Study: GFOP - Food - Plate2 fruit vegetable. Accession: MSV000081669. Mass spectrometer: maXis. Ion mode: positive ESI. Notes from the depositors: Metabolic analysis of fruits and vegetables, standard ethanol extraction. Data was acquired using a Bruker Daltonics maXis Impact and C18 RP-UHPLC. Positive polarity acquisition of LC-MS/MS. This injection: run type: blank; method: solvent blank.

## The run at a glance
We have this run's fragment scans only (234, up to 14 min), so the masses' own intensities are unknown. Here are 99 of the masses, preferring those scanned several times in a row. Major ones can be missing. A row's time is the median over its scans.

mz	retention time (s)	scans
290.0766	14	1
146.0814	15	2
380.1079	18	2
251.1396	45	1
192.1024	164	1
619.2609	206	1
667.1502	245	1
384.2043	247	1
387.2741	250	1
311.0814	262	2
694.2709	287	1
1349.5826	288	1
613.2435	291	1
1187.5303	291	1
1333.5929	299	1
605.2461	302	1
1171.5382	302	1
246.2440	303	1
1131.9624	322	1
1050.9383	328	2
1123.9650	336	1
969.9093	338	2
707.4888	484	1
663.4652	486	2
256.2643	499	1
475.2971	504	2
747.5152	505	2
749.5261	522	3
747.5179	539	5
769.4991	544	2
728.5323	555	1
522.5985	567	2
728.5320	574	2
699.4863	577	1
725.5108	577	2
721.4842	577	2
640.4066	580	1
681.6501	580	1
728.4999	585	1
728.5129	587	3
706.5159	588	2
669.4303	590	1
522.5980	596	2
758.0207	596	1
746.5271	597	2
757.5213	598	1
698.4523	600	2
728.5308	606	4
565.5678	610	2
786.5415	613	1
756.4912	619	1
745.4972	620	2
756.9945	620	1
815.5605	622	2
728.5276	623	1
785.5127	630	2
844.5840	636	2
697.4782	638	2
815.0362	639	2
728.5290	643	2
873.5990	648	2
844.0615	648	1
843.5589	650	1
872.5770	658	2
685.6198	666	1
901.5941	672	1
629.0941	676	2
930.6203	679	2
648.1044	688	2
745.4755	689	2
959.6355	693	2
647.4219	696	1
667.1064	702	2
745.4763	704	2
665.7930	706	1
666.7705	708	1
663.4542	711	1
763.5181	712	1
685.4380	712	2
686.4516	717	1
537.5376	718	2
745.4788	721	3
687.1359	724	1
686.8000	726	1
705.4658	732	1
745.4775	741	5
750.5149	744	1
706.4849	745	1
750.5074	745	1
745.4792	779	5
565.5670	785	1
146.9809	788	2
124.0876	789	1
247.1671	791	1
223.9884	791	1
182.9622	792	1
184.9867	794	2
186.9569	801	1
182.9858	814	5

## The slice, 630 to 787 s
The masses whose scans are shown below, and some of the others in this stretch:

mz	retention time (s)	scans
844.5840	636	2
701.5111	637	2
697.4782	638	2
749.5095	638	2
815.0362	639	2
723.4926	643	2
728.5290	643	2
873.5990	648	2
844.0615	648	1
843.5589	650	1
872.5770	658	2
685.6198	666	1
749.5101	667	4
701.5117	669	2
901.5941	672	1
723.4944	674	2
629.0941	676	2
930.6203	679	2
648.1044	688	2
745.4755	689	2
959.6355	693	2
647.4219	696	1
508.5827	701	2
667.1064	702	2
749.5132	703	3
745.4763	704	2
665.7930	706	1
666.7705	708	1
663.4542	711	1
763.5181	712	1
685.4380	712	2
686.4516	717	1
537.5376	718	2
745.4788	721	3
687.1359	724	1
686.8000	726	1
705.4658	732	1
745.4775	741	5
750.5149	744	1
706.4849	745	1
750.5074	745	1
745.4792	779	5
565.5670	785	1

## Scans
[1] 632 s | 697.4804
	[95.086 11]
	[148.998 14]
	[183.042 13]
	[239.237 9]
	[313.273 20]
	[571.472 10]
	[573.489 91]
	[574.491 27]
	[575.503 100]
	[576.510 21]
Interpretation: Low-mass fragments fit 95.086 C7H11+. Ranked ion formulas (unconfirmed): C37H71NaO8P+, score 0.15.

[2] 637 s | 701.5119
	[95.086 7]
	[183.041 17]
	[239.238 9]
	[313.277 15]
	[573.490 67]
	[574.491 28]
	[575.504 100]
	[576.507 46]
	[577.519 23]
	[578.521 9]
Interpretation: Tentatively 1-palmitoyl-2-linoleoyl-glycero-3-phosphoethanol, CCCCCC=CCC=CCCCCCCCC(=O)OC(COC(=O)CCCCCCCCCCCCCCC)COP(=O)(O)OCC or a related isomer (C39H73O8P, [M+H]+). Estimated probability 0.55. Likely class: Glycerophospholipids.

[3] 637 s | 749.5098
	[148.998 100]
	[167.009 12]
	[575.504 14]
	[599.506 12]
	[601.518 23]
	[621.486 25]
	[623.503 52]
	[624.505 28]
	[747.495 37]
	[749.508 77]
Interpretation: Fragments: 599.506 C39H67O4+, 148.998 C2H7NaO4P+. C41H75NaO8P+; most likely C41H75O8P as [M+Na]+. No structure assigned. Estimated probability 0.78.

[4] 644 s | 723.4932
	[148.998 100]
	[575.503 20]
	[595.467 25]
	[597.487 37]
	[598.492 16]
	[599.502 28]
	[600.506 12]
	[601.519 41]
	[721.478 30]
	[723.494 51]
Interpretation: Tentatively CCCCCC=CCC=CCCCCCCCC(=O)OCC(COP(=O)(O)OCC)OC(=O)CCCCCCCCCCCCCCC or a related isomer (C39H73O8P, [M+Na]+). Estimated probability 0.52. Likely class: Glycerophospholipids. Another ion of the same compound would help confirm this.

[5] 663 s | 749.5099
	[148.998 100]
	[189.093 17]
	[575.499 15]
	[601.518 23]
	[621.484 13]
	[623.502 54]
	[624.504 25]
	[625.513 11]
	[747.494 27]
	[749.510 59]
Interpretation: Peaks explained: 575.499 C35H68NaO4+, 148.998 C2H7NaO4P+. C41H75NaO8P+; most likely C41H75O8P as [M+Na]+. No structure assigned. Estimated probability 0.93.

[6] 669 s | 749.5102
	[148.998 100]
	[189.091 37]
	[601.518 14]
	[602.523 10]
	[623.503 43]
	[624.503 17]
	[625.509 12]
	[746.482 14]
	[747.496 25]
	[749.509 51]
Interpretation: C41H75NaO8P+; most likely C41H75O8P as [M+Na]+. No structure assigned. Estimated probability 0.94. Likely class: Glycerophospholipids.

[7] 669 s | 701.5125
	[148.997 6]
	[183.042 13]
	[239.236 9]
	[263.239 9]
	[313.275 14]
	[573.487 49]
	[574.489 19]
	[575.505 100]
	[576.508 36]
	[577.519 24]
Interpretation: Tentatively 1-palmitoyl-2-linoleoyl-glycero-3-phosphoethanol, CCCCCC=CCC=CCCCCCCCC(=O)OC(COC(=O)CCCCCCCCCCCCCCC)COP(=O)(O)OCC or a related isomer (C39H73O8P, [M+H]+). Estimated probability 0.54. Likely class: Glycerophospholipids.

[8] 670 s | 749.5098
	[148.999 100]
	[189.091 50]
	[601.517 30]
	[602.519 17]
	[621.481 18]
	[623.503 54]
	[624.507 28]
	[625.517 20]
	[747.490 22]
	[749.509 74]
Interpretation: C41H75NaO8P+; most likely C41H75O8P as [M+Na]+. No structure assigned. Estimated probability 0.94.

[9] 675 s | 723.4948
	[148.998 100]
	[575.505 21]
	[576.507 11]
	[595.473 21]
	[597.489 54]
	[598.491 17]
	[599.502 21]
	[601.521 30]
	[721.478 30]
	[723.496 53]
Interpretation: Fragments: 599.502 C37H68NaO4+, 575.505 C37H67O4+, 148.998 C2H7NaO4P+. Tentatively 1-palmitoyl-2-linoleoyl-glycero-3-phosphoethanol, CCCCCC=CCC=CCCCCCCCC(=O)OC(COC(=O)CCCCCCCCCCCCCCC)COP(=O)(O)OCC or a related isomer (C39H73O8P, [M+Na]+). Estimated probability 0.58.

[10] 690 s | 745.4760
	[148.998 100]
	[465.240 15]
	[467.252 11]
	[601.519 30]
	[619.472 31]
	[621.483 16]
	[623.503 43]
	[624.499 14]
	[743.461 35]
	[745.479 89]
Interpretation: Ion formula probably C41H71NaO8P+. Another ion of the same compound would help confirm this. Estimated probability 0.62.

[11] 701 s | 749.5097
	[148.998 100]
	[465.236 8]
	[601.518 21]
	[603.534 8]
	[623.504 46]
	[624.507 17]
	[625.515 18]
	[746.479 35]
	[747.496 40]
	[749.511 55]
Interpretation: C41H75NaO8P+; most likely C41H75O8P as [M+Na]+. No structure assigned. Estimated probability 0.96.

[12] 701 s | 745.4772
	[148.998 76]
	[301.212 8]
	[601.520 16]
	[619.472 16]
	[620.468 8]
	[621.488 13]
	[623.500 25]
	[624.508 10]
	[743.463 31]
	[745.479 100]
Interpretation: Ion formula probably C41H71NaO8P+. This scan alone may not settle the call. Estimated probability 0.59.
Chance of each structure for C41H71O8P [M+Na]+: CCC=CCC=CCC=CCCCCCCCC(=O)OC(COC(=O)CCCCCCCC=CCC=CCCCCC)COP(=O)(O)OCC, p=23%; not listed, p=77%

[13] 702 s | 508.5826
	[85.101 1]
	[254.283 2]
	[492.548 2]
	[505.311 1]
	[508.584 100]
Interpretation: Composition C35H74N+; not identified further. Estimated probability 0.92.

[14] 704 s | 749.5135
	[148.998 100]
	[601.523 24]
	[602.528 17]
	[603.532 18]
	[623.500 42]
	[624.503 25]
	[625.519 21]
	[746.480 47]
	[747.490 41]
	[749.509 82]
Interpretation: C41H75NaO8P+; most likely C41H75O8P as [M+Na]+. No structure assigned. This scan alone may not settle the call. Estimated probability 0.88.

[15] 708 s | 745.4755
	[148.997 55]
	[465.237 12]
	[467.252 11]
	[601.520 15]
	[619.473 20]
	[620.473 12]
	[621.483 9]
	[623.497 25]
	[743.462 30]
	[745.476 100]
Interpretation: C41H71NaO8P+; most likely C41H71O8P as [M+Na]+. No structure assigned. This scan alone may not settle the call. Estimated probability 0.76.

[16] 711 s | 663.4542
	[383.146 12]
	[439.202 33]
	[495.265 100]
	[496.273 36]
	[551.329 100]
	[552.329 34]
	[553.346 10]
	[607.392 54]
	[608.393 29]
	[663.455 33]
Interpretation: [M+H]+, C42H63O4P, CC(C)(C)c1ccc(OP(=O)(Oc2ccc(C(C)(C)C)cc2C(C)(C)C)Oc2ccc(C(C)(C)C)cc2C(C)(C)C)c(C(C)(C)C)c1, Tris(2,4-di-tert-butylphenyl)phosphate [level 2]

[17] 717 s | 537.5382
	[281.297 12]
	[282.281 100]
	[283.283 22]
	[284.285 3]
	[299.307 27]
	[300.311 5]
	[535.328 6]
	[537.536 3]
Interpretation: Tentatively N-[2-(hexadecanoylamino)ethyl]hexadecanamide, CCCCCCCCCCCCCCCC(=O)NCCNC(=O)CCCCCCCCCCCCCCC or a related isomer (C34H68N2O2, [M+H]+). Estimated probability 0.68. Likely class: Fatty Acyls.

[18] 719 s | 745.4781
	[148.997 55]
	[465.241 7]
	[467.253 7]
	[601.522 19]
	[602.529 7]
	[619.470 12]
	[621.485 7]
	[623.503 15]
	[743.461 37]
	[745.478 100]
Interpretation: C41H71NaO8P+; most likely C41H71O8P as [M+Na]+. No structure assigned. This scan alone may not settle the call. Estimated probability 0.71.
Chance of each structure for C41H71O8P [M+Na]+: CCC=CCC=CCC=CCCCCCCCC(=O)OC(COC(=O)CCCCCCCC=CCC=CCCCCC)COP(=O)(O)OCC, p=26%; not listed, p=74%

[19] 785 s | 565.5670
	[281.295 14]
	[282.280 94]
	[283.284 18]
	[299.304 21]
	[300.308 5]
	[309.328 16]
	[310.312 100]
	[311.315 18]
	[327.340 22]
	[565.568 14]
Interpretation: C36H73N2O2+; most likely C36H72N2O2 as [M+H]+. No structure assigned. Estimated probability 0.99. Likely class: Fatty Acyls.
Chance of each structure for C36H72N2O2 [M+H]+: N-[2-(hexadecanoylamino)ethyl]octadecanamide, CCCCCCCCCCCCCCCCCC(=O)NCCNC(=O)CCCCCCCCCCCCCCC, p=61%; not listed, p=39%

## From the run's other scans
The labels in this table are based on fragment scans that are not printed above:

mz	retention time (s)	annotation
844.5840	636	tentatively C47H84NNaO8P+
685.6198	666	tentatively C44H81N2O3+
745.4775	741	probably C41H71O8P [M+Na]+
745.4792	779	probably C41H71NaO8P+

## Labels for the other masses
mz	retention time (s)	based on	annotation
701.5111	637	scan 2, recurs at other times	tentatively 1-palmitoyl-2-linoleoyl-glycero-3-phosphoethanol or an isomer, C39H73O8P [M+H]+ (perhaps background, or a peak's tail)
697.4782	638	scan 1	no label
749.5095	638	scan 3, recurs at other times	probably C41H75O8P [M+Na]+ (perhaps background, or a peak's tail)
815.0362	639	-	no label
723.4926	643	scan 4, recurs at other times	tentatively CCCCCC=CCC=CCCCCCCCC(=O)OCC(COP(=O)(O)OCC)OC(=O)CCCCCCCCCCCCCCC or an isomer, C39H73O8P [M+Na]+ (perhaps background, or a peak's tail)
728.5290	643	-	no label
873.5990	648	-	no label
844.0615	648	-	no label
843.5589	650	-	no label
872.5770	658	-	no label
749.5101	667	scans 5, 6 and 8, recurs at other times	probably C41H75O8P [M+Na]+ (perhaps background, or a peak's tail)
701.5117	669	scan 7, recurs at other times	tentatively 1-palmitoyl-2-linoleoyl-glycero-3-phosphoethanol or an isomer, C39H73O8P [M+H]+ (perhaps background, or a peak's tail)
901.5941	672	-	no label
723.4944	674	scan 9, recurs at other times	tentatively 1-palmitoyl-2-linoleoyl-glycero-3-phosphoethanol or an isomer, C39H73O8P [M+Na]+ (perhaps background, or a peak's tail)
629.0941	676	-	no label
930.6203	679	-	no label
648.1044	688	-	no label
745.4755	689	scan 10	tentatively C41H71NaO8P+
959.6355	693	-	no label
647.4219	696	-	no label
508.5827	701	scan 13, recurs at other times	C35H74N+ (perhaps background, or a peak's tail)
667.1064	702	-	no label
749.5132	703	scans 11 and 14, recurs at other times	probably C41H75O8P [M+Na]+ (perhaps background, or a peak's tail)
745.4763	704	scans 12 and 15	probably C41H71O8P [M+Na]+
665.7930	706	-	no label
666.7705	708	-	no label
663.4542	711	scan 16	putatively Tris(2,4-di-tert-butylphenyl)phosphate, C42H63O4P [M+H]+, usually a lab contaminant
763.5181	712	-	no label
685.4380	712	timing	probably [M+Na]+ of the molecule that gives 663.4542 (putatively Tris(2,4-di-tert-butylphenyl)phosphate), usually a lab contaminant
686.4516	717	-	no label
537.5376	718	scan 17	tentatively N-[2-(hexadecanoylamino)ethyl]hexadecanamide or an isomer, C34H68N2O2 [M+H]+, usually a lab contaminant
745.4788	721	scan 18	probably C41H71O8P [M+Na]+
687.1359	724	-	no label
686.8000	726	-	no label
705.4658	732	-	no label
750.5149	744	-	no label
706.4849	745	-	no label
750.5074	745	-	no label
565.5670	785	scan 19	probably C36H72N2O2 [M+H]+

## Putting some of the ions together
- At 711 s, 2 masses probably come from one molecule, putatively Tris(2,4-di-tert-butylphenyl)phosphate (C42H63O4P), usually a lab contaminant: 663.4542 [M+H]+ and 685.4380 [M+Na]+.